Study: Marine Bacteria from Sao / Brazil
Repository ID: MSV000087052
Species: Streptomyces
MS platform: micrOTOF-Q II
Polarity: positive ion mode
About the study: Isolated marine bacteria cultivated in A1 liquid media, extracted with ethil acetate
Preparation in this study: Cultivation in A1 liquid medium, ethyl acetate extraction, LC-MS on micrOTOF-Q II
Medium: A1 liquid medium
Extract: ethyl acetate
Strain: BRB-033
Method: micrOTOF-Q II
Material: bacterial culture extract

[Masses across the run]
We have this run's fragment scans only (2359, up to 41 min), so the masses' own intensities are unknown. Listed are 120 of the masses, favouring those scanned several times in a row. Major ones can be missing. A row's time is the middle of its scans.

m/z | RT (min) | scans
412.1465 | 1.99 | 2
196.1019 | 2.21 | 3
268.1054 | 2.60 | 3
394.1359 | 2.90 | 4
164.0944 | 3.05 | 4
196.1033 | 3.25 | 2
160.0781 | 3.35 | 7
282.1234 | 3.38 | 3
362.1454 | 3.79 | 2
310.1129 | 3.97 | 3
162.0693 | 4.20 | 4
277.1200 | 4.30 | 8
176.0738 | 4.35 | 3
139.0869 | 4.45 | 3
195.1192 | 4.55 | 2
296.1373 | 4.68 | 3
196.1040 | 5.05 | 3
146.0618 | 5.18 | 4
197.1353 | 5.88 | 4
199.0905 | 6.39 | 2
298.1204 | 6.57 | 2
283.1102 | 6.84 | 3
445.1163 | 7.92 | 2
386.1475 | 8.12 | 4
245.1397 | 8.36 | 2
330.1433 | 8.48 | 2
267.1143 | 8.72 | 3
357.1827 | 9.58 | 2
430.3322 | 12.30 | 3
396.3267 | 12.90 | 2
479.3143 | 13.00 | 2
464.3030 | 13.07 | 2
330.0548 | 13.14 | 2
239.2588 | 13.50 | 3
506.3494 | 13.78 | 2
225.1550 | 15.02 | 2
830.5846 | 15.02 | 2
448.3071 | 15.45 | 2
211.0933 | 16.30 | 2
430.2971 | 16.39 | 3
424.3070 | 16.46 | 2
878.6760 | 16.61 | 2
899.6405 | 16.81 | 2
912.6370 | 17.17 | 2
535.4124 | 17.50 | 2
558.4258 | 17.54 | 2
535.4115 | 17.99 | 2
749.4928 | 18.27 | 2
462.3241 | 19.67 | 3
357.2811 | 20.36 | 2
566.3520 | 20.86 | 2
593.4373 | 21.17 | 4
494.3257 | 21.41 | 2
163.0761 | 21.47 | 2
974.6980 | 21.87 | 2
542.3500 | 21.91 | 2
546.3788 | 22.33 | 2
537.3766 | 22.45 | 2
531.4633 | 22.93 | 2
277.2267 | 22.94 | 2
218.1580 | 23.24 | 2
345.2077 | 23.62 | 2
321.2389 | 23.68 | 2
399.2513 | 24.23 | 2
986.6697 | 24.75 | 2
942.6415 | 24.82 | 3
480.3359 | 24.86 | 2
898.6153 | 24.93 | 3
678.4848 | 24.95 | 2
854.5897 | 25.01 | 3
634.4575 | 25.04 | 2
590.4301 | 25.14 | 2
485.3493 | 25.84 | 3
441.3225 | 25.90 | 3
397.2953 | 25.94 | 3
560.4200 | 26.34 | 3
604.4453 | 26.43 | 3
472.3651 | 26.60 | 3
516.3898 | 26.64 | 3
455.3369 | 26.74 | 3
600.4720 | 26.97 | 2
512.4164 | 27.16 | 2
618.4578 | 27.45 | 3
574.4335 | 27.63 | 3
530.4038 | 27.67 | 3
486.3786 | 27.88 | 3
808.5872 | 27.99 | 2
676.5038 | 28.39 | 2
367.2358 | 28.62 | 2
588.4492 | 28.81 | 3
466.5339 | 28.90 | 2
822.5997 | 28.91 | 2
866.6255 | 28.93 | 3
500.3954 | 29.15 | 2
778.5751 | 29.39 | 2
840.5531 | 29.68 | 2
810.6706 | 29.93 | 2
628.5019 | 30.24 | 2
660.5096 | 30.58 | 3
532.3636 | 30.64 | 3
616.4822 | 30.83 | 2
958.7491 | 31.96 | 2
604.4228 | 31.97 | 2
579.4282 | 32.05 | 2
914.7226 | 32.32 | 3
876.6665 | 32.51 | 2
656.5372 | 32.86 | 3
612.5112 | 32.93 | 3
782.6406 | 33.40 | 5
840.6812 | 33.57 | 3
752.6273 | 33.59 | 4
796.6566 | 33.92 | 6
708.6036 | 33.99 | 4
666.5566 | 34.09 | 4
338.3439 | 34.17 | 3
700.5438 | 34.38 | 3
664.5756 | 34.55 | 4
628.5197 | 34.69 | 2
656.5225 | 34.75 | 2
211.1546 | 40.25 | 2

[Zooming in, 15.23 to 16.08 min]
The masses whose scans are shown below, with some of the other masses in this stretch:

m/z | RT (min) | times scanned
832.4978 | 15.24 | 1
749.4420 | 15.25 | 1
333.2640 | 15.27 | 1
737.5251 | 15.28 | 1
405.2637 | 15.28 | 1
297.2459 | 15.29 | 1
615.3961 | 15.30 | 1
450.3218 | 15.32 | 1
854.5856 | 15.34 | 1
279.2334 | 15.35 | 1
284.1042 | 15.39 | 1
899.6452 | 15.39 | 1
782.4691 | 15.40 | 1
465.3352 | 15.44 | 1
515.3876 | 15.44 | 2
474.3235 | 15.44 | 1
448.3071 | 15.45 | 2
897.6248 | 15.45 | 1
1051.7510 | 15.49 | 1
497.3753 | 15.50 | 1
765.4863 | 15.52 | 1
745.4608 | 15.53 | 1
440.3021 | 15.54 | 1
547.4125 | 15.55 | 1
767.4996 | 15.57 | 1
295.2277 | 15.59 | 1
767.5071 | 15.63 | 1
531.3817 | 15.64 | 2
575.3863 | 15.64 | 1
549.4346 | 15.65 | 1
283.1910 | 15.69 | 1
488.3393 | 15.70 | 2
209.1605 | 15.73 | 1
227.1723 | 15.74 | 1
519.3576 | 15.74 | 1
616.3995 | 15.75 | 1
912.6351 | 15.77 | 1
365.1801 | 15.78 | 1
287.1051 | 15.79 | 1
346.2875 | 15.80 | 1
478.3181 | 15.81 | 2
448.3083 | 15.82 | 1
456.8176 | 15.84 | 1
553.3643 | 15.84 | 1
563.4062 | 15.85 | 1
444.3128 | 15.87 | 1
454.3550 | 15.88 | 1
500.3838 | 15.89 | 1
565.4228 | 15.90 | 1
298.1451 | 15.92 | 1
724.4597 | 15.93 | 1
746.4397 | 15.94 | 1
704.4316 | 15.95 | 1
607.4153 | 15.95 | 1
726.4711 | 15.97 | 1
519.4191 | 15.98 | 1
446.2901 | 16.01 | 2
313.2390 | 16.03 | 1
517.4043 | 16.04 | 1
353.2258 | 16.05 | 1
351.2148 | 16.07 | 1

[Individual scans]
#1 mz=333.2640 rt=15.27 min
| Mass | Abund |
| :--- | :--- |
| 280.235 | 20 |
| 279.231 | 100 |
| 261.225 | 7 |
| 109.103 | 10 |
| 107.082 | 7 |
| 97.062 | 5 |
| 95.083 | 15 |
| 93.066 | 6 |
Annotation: Mass differences fit 3 H2O to 279.231. Ranked ion formulas (unconfirmed): C18H37O5+ 0.15. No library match.

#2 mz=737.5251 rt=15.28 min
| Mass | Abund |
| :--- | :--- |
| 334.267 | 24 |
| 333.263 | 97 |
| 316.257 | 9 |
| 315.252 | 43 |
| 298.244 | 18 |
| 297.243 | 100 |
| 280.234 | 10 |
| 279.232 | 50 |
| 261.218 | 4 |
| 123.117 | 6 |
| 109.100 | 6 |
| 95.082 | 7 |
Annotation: Best ion formula, uncertain: C42H73O10+.
Peak formulas, by exact mass: 333.263 C18H37O5+ | 315.252 C18H35O4+ | 297.243 C18H33O3+ | 279.232 C18H31O2+ | 261.218 C18H29O+ | 123.117 C9H15+ | 109.100 C8H13+

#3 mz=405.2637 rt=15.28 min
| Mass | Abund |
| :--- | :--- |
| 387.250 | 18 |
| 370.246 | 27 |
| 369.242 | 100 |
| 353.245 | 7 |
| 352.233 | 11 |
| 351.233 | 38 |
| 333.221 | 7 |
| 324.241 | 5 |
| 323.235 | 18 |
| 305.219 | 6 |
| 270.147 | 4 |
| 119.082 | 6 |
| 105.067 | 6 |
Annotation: C24H36O5, [M+H]+: 3a-7,12-diketo-cholanic-acid or an isomer (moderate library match). CC(CCC(=O)O)C1CCC2C3C(=O)CC4CC(O)CCC4(C)C3CC(=O)C12C Could also be CC(CCC(=O)O)C1CCC2C3C(=O)C(=O)C4CC(O)CCC4(C)C3CCC12C.
Peak formulas, by exact mass: 387.250 C24H35O4+ (H2O lost) | 369.242 C24H33O3+ (2 H2O lost) | 351.233 C24H31O2+ (3 H2O lost) | 333.221 C24H29O+ | 323.235 C23H31O+

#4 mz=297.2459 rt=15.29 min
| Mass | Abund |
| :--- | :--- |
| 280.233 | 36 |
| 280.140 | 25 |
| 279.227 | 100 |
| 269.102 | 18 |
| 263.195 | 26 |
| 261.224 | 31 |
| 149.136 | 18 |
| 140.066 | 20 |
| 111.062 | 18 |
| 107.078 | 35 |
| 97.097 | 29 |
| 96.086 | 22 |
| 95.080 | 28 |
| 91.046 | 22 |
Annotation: Best ion formula, uncertain: C18H33O3+. The call may need more than this one scan. Some main peaks are unassigned, so the spectrum may be mixed.

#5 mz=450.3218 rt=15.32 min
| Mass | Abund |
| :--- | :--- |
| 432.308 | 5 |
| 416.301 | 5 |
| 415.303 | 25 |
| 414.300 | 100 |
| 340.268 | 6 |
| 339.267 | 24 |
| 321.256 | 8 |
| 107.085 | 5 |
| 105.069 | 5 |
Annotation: Composition C26H44NO5+; not identified further.
Peak formulas, by exact mass: 432.308 C26H42NO4+ (H2O lost) | 414.300 C26H40NO3+ (2 H2O lost) | 339.267 C24H35O+ | 321.256 C24H33+ | 107.085 C8H11+ | 105.069 C8H9+

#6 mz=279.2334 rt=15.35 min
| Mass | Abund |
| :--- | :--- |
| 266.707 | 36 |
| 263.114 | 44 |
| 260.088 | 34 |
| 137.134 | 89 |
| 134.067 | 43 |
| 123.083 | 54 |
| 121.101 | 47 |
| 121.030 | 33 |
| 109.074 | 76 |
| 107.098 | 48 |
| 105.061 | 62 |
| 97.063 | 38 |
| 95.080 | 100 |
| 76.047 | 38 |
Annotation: Small ions: 137.134 C10H17+. No confident formula. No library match.

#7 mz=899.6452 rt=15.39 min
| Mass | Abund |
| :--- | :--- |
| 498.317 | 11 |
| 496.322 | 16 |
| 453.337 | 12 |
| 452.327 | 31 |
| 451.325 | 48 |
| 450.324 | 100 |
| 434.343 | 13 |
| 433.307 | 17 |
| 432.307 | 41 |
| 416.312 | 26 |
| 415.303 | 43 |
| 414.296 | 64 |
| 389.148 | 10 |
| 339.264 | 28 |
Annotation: Composition C52H87N2O10+; not identified further.
Peak formulas, by exact mass: 498.317 C30H44NO5+ | 496.322 C27H46NO7+ | 432.307 C26H42NO4+ | 416.312 C26H42NO3+ | 415.303 C23H43O6+ | 414.296 C26H40NO3+

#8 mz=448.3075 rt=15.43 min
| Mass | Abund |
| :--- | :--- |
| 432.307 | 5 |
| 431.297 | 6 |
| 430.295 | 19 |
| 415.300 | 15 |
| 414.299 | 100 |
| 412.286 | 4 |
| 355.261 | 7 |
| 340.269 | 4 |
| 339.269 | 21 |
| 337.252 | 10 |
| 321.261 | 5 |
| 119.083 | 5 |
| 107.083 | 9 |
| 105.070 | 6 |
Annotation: Composition C26H42NO5+; not identified further.

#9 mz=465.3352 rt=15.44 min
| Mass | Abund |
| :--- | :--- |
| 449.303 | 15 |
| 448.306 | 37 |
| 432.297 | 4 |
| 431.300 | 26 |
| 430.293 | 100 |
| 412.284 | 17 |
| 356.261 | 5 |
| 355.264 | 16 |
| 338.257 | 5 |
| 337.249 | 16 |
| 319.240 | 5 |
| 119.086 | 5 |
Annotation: C26H45N2O5+; most likely C26H41NO5 as [M+NH4]+. No structure assigned. Likely class: Steroids and steroid derivatives.
Peak formulas, by exact mass: 449.303 C25H41N2O5+ (CH4 lost) | 448.306 C26H42NO5+ (NH3 lost) | 430.293 C26H40NO4+ (H2O + NH3 lost) | 412.284 C26H38NO3+ (2 H2O + NH3 lost) | 356.261 C23H34NO2+ | 355.264 C24H35O2+ | 319.240 C24H31+ | 119.086 C9H11+

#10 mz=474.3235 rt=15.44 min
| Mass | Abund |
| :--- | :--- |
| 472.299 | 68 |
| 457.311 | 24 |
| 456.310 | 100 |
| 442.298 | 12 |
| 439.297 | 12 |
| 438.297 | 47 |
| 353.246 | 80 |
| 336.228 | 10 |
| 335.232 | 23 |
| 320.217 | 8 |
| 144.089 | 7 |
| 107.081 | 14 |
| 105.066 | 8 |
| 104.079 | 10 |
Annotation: Best ion formula, uncertain: C28H44NO5+.
Peak formulas, by exact mass: 456.310 C28H42NO4+ (H2O lost) | 442.298 C27H40NO4+ (CH4O lost) | 438.297 C28H40NO3+ (2 H2O lost) | 353.246 C24H33O2+ | 320.217 C19H30NO3+

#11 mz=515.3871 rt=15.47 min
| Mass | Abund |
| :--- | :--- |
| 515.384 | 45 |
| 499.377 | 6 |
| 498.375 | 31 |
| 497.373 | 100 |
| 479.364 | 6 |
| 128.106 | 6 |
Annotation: Mass differences fit H2O to 497.373. Ranked ion formulas (unconfirmed): C31H51N2O4+ 0.67. The first would be C31H50N2O4 as [M+H]+. Under C31H51N2O4+: assigned ions: 497.373 C31H49N2O3+, 479.364 C31H47N2O2+, 128.106 C7H14NO+. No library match.

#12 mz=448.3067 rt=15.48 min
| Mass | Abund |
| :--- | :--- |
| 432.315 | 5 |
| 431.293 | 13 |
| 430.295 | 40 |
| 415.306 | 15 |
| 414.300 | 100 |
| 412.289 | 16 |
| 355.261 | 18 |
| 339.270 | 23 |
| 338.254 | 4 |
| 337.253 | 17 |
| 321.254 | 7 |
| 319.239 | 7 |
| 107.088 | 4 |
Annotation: Appears at about the same time as scan 9, and the two masses fit one molecule, C26H41NO5, as [M+NH4]+ there and [M+H]+ here. That would make the ion C26H42NO5+.

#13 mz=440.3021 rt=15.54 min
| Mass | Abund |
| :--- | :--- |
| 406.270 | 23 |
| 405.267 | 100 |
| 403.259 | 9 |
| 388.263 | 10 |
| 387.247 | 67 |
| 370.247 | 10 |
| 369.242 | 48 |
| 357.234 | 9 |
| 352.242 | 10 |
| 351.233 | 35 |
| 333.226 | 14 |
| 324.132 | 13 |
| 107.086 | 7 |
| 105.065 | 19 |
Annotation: Best ion formula, uncertain: C24H42NO6+.
Peak formulas, by exact mass: 387.247 C24H35O4+ (2 H2O + NH3 lost) | 369.242 C24H33O3+ | 351.233 C24H31O2+ | 333.226 C17H33O6+ | 107.086 C8H11+

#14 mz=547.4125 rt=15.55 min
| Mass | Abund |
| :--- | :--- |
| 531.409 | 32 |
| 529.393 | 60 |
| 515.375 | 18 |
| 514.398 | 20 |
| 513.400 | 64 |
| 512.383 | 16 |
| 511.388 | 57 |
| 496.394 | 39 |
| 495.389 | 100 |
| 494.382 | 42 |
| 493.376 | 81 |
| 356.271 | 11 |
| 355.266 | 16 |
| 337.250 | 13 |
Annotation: Best ion formula, uncertain: C32H55N2O5+.

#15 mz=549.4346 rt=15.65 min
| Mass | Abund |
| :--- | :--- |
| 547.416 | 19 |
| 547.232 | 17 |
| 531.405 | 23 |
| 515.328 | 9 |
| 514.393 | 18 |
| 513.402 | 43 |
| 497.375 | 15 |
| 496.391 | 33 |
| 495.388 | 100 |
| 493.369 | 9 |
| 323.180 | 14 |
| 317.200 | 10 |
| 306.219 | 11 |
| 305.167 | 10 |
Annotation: Mass differences fit H2O + NH3 to 514.393. No confident formula. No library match.

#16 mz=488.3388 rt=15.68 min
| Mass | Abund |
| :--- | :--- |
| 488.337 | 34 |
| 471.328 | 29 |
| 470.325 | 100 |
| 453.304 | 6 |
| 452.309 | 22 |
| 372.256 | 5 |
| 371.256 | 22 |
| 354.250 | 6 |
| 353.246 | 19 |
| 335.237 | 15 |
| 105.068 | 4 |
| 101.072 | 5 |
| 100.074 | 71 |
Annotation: Best ion formula, uncertain: C29H46NO5+.
Peak formulas, by exact mass: 488.337 precursor | 470.325 C29H44NO4+ (H2O lost) | 452.309 C29H42NO3+ (2 H2O lost) | 371.256 C24H35O3+ | 353.246 C24H33O2+ | 105.068 C8H9+ | 100.074 C5H10NO+

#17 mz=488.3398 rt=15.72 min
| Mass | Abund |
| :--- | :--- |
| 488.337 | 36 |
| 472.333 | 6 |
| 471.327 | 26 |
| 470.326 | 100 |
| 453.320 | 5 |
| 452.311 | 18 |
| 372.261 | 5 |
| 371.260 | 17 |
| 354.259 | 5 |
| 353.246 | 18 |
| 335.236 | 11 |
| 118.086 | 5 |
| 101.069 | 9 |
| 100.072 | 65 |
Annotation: Best ion formula, uncertain: C29H46NO5+.
Peak formulas, by exact mass: 488.337 precursor | 470.326 C29H44NO4+ (H2O lost) | 452.311 C29H42NO3+ (2 H2O lost) | 354.259 C20H36NO4+ | 353.246 C24H33O2+ | 118.086 C5H12NO2+

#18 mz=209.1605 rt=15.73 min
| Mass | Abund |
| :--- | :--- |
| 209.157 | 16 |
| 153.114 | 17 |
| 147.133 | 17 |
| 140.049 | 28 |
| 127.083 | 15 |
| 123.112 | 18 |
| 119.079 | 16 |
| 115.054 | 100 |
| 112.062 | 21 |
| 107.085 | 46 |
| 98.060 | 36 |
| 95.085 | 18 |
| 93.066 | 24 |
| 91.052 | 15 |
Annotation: Small ions: 119.079 C4H11N2O2+. No confident formula. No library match.

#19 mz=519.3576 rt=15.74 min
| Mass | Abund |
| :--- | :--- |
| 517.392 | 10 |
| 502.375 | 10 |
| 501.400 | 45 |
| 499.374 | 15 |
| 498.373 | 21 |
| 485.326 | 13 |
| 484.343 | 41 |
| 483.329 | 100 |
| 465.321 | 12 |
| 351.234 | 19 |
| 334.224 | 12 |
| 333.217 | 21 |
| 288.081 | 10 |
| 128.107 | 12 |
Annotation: Mass differences fit 2 H2O to 483.329, 3 H2O to 465.321. No confident formula. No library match.

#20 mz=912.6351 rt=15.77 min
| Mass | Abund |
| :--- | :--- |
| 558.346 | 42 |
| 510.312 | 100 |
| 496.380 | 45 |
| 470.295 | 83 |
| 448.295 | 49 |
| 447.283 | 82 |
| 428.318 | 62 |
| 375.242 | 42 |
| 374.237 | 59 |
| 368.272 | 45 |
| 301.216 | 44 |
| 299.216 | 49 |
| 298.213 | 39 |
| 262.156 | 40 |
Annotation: C52H86N3O10+; most likely C26H41NO5 as [2M+NH4]+. No structure assigned. This ion alone may not settle the call.
Peak formulas, by exact mass: 558.346 C31H48N3O6+ | 510.312 C26H44N3O7+ | 375.242 C25H31N2O+ | 368.272 C16H38N3O6+ | 301.216 C20H29O2+

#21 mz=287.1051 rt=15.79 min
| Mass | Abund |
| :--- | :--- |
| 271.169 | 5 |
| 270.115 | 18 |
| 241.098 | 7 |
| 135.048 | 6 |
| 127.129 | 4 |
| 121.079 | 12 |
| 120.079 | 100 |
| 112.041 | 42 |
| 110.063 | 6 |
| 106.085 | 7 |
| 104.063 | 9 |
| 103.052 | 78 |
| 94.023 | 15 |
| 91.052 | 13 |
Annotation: Best ion formula, uncertain: C15H15N2O4+. Likely class: Carboxylic acids and derivatives.
Chance of each structure: 31% O=C(NC(Cc1ccccc1)C(=O)O)c1ncccc1O as [M+H]+ | 6% O=C(CCc1cc(O)no1)NC(Cc1ccccc1)C(=O)O as [M+H-H2O]+ | 63% other
Peak formulas, by exact mass: 241.098 C14H13N2O2+ (CH2O2 lost) | 120.079 C8H10N+ | 103.052 C8H7+

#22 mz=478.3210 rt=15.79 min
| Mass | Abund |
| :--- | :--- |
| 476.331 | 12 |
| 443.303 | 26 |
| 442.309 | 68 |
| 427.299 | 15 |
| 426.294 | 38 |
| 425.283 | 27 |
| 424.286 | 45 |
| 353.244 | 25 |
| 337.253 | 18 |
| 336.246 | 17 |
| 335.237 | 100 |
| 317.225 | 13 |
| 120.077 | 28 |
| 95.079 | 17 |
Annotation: Mass differences fit 3 H2O to 424.286. No confident formula. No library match.

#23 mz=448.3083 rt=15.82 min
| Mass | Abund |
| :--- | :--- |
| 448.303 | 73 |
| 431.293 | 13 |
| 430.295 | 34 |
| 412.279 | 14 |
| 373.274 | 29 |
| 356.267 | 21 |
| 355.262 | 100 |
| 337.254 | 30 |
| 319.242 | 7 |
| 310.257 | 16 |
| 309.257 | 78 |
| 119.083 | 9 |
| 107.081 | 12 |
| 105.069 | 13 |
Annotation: C26H42NO5+; most likely C26H41NO5 as [M+H]+. No structure assigned. Likely class: Steroids and steroid derivatives.
Chance of each structure for C26H41NO5 [M+H]+: 15% CC(CCC(=O)NCC(=O)O)C1CCC2C3CCC4CC(O)CCC4(C)C3CC(=O)C12C (in silico) | 3% 7-oxo-glycolithocholate, CC(CCC(=O)NCC(=O)O)C1CCC2C3C(=O)CC4CC(O)CCC4(C)C3CCC12C | 82% other
Peak formulas, by exact mass: 448.303 precursor | 430.295 C26H40NO4+ (H2O lost) | 412.279 C26H38NO3+ (2 H2O lost) | 373.274 C24H37O3+ (C2H5NO2 lost) | 355.262 C24H35O2+ (C2H7NO3 lost) | 337.254 C24H33O+ | 319.242 C24H31+ | 309.257 C23H33+ | 119.083 C9H11+ | 105.069 C8H9+

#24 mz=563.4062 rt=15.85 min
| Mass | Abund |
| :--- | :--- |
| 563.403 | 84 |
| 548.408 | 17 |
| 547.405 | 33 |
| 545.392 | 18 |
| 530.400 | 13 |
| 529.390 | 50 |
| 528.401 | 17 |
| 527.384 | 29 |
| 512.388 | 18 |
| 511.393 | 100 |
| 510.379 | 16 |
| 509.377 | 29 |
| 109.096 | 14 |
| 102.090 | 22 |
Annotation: Mass differences fit H2O to 545.392, 2 H2O to 527.384. No confident formula. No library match.

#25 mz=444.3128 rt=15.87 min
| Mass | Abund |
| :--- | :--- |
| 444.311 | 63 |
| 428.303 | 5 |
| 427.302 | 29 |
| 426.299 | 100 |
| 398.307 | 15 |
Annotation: Composition C27H42NO4+; not identified further.
Peak formulas, by exact mass: 444.311 precursor | 426.299 C27H40NO3+ (H2O lost) | 398.307 C26H40NO2+ (CH2O2 lost)

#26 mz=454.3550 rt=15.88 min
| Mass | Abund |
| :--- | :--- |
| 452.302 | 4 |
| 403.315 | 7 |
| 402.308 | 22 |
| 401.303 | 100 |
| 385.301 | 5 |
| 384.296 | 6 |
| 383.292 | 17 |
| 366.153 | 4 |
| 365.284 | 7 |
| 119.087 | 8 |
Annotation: C26H48NO5+; most likely C26H44O5 as [M+NH4]+. No structure assigned.
Chance of each structure for C26H44O5 [M+NH4]+: 19% CCC1C(O)C2C3CCC(C(C)CCC(=O)O)C3(C)CC(O)C2C2(C)CCC(O)CC12 | 14% CCC1C(O)C2C(CC(O)C3(C)C(C(C)CCC(=O)O)CCC23)C2(C)CCC(O)CC12 | 11% Dihomocholic acid, CC(CCCCC(=O)O)C1CCC2C3C(O)CC4CC(O)CCC4(C)C3CC(O)C12C | 4% CC(CCC(=O)O)C1CCC2C3C(O)C(CCO)C4CC(O)CCC4(C)C3CCC12C | 4% CCOC(=O)CCC(C)C1CCC2C3C(O)C(O)C4CC(O)CCC4(C)C3CCC12C | 48% other
Peak formulas, by exact mass: 401.303 C26H41O3+ (2 H2O + NH3 lost) | 383.292 C26H39O2+ | 365.284 C26H37O+

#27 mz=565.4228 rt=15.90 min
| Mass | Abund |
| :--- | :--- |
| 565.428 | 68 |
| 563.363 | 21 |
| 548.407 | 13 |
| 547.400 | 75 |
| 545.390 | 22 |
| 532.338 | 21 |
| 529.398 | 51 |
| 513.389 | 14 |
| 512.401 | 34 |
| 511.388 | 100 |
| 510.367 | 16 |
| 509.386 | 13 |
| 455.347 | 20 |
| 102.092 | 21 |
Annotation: Mass differences fit 2 H2O to 529.398, 3 H2O to 511.388. No confident formula. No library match.

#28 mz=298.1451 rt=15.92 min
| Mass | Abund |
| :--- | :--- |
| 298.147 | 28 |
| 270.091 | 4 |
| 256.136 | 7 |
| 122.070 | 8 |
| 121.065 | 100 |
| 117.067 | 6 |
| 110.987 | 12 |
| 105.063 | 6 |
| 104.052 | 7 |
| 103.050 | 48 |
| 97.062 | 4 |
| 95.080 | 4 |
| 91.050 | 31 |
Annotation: Composition C18H20NO3+; not identified further.
Peak formulas, by exact mass: 121.065 C8H9O+

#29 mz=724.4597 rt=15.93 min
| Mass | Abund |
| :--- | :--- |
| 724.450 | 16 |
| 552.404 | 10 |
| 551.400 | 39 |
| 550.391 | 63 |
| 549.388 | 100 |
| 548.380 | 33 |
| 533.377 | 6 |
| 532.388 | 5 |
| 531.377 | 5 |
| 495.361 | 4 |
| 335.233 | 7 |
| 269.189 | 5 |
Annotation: Ranked ion formulas (unconfirmed): C46H62NO6+ 0.12. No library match.

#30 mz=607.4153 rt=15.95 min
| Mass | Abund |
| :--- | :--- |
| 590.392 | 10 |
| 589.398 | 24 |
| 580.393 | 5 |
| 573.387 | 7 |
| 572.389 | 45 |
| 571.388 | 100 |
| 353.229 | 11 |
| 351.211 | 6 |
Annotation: Mass differences fit H2O to 589.398, 2 H2O to 571.388. No confident formula. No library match.

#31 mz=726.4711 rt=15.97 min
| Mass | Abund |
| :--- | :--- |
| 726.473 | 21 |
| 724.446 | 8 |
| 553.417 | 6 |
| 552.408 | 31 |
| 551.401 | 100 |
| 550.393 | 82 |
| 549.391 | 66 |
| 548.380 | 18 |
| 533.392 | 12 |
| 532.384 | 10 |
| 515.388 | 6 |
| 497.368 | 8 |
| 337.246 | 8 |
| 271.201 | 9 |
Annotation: Ranked ion formulas (unconfirmed): C41H64N3O8+ 0.18. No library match.

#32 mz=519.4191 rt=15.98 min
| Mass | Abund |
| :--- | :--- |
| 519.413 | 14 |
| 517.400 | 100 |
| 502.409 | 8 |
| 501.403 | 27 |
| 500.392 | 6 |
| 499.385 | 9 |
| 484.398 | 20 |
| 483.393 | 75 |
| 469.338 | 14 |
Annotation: Mass differences fit H2O to 501.403, 2 H2O to 483.393. Ranked ion formulas (unconfirmed): C31H55N2O4+ 0.27. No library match.

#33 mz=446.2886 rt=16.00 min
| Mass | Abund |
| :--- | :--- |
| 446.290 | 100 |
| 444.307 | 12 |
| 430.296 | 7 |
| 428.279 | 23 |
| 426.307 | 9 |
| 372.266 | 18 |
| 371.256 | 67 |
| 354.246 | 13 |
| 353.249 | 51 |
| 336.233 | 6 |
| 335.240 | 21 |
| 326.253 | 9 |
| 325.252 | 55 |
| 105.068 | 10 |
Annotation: C26H40NO5+; most likely C26H39NO5 as [M+H]+. No structure assigned.
Peak formulas, by exact mass: 446.290 precursor | 428.279 C26H38NO4+ (H2O lost) | 371.256 C24H35O3+ (C2H5NO2 lost) | 353.249 C24H33O2+ (C2H7NO3 lost) | 336.233 C23H30NO+ | 325.252 C23H33O+ | 105.068 C8H9+

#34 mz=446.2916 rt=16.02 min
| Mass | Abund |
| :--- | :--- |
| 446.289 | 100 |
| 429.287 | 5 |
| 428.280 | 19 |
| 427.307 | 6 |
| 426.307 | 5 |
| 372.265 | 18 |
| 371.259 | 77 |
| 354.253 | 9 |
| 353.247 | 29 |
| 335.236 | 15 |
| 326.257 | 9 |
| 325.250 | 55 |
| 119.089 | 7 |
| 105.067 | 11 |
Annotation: C26H40NO5+; most likely C26H39NO5 as [M+H]+. No structure assigned.
Peak formulas, by exact mass: 446.289 precursor | 428.280 C26H38NO4+ (H2O lost) | 371.259 C24H35O3+ (C2H5NO2 lost) | 353.247 C24H33O2+ (C2H7NO3 lost) | 335.236 C24H31O+ | 325.250 C23H33O+

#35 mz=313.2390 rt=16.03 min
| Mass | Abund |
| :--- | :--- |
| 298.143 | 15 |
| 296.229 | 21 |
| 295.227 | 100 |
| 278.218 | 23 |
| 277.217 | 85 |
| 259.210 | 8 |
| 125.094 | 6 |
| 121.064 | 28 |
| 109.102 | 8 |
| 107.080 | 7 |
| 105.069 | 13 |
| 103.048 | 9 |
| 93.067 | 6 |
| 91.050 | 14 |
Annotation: C18H33O4+; most likely C18H32O4 as [M+H]+. No structure assigned.
Peak formulas, by exact mass: 295.227 C18H31O3+ (H2O lost) | 277.217 C18H29O2+ (2 H2O lost) | 125.094 C8H13O+ | 121.064 C8H9O+ | 109.102 C8H13+ | 105.069 C8H9+

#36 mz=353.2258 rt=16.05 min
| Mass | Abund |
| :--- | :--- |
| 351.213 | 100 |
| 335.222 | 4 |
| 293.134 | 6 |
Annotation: Ranked ion formulas (unconfirmed): C27H29+ 0.25. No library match.

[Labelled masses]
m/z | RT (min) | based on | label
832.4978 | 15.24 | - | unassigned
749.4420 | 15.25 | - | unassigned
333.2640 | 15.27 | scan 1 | unassigned
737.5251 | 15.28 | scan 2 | tentatively C42H73O10+
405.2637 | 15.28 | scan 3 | tentatively 3a-7,12-diketo-cholanic-acid or an isomer, C24H36O5 [M+H]+
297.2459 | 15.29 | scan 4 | tentatively C18H33O3+ (the spectrum may be mixed)
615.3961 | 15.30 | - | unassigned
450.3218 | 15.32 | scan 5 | C26H44NO5+
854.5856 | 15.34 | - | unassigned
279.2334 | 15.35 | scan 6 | unassigned
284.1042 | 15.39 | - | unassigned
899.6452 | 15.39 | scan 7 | C52H87N2O10+
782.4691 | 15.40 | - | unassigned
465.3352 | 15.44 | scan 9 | probably C26H41NO5 [M+NH4]+
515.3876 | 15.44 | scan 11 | unassigned
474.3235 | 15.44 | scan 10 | tentatively C28H44NO5+
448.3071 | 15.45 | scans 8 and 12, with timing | probably [M+H]+ of the molecule that gives 465.3352 (C26H41NO5)
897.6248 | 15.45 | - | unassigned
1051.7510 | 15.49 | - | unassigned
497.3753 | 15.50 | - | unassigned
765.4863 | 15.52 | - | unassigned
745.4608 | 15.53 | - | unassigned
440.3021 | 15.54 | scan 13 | tentatively C24H42NO6+
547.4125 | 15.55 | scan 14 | tentatively C32H55N2O5+
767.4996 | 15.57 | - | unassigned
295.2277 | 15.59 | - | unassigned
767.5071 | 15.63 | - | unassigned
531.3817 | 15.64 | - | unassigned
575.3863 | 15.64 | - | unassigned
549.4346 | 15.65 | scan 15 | unassigned
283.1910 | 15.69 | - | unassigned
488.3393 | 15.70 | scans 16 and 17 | tentatively C29H46NO5+
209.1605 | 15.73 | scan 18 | unassigned
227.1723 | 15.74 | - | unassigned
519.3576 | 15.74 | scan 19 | unassigned
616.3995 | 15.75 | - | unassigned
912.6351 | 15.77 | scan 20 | probably C26H41NO5 [2M+NH4]+
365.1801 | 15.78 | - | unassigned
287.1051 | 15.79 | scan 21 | tentatively C15H15N2O4+
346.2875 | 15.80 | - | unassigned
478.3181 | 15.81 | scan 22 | unassigned
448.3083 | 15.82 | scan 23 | probably C26H41NO5 [M+H]+
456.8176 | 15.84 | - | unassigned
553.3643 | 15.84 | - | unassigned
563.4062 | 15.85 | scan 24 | unassigned
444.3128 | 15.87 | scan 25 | C27H42NO4+
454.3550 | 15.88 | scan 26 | probably C26H44O5 [M+NH4]+
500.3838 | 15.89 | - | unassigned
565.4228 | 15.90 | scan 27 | unassigned
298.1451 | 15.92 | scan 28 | C18H20NO3+
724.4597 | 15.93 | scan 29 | unassigned
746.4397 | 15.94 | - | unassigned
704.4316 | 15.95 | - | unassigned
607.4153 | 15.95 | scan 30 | unassigned
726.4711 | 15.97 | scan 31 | unassigned
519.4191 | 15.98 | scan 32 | unassigned
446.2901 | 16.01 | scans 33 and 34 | probably C26H39NO5 [M+H]+
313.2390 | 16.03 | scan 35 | probably C18H32O4 [M+H]+
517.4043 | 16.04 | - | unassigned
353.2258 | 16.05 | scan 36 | unassigned
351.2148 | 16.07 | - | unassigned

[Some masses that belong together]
- At 15.44 min, 2 masses probably come from one molecule, C26H41NO5: 465.3352 [M+NH4]+ and 448.3071 [M+H]+.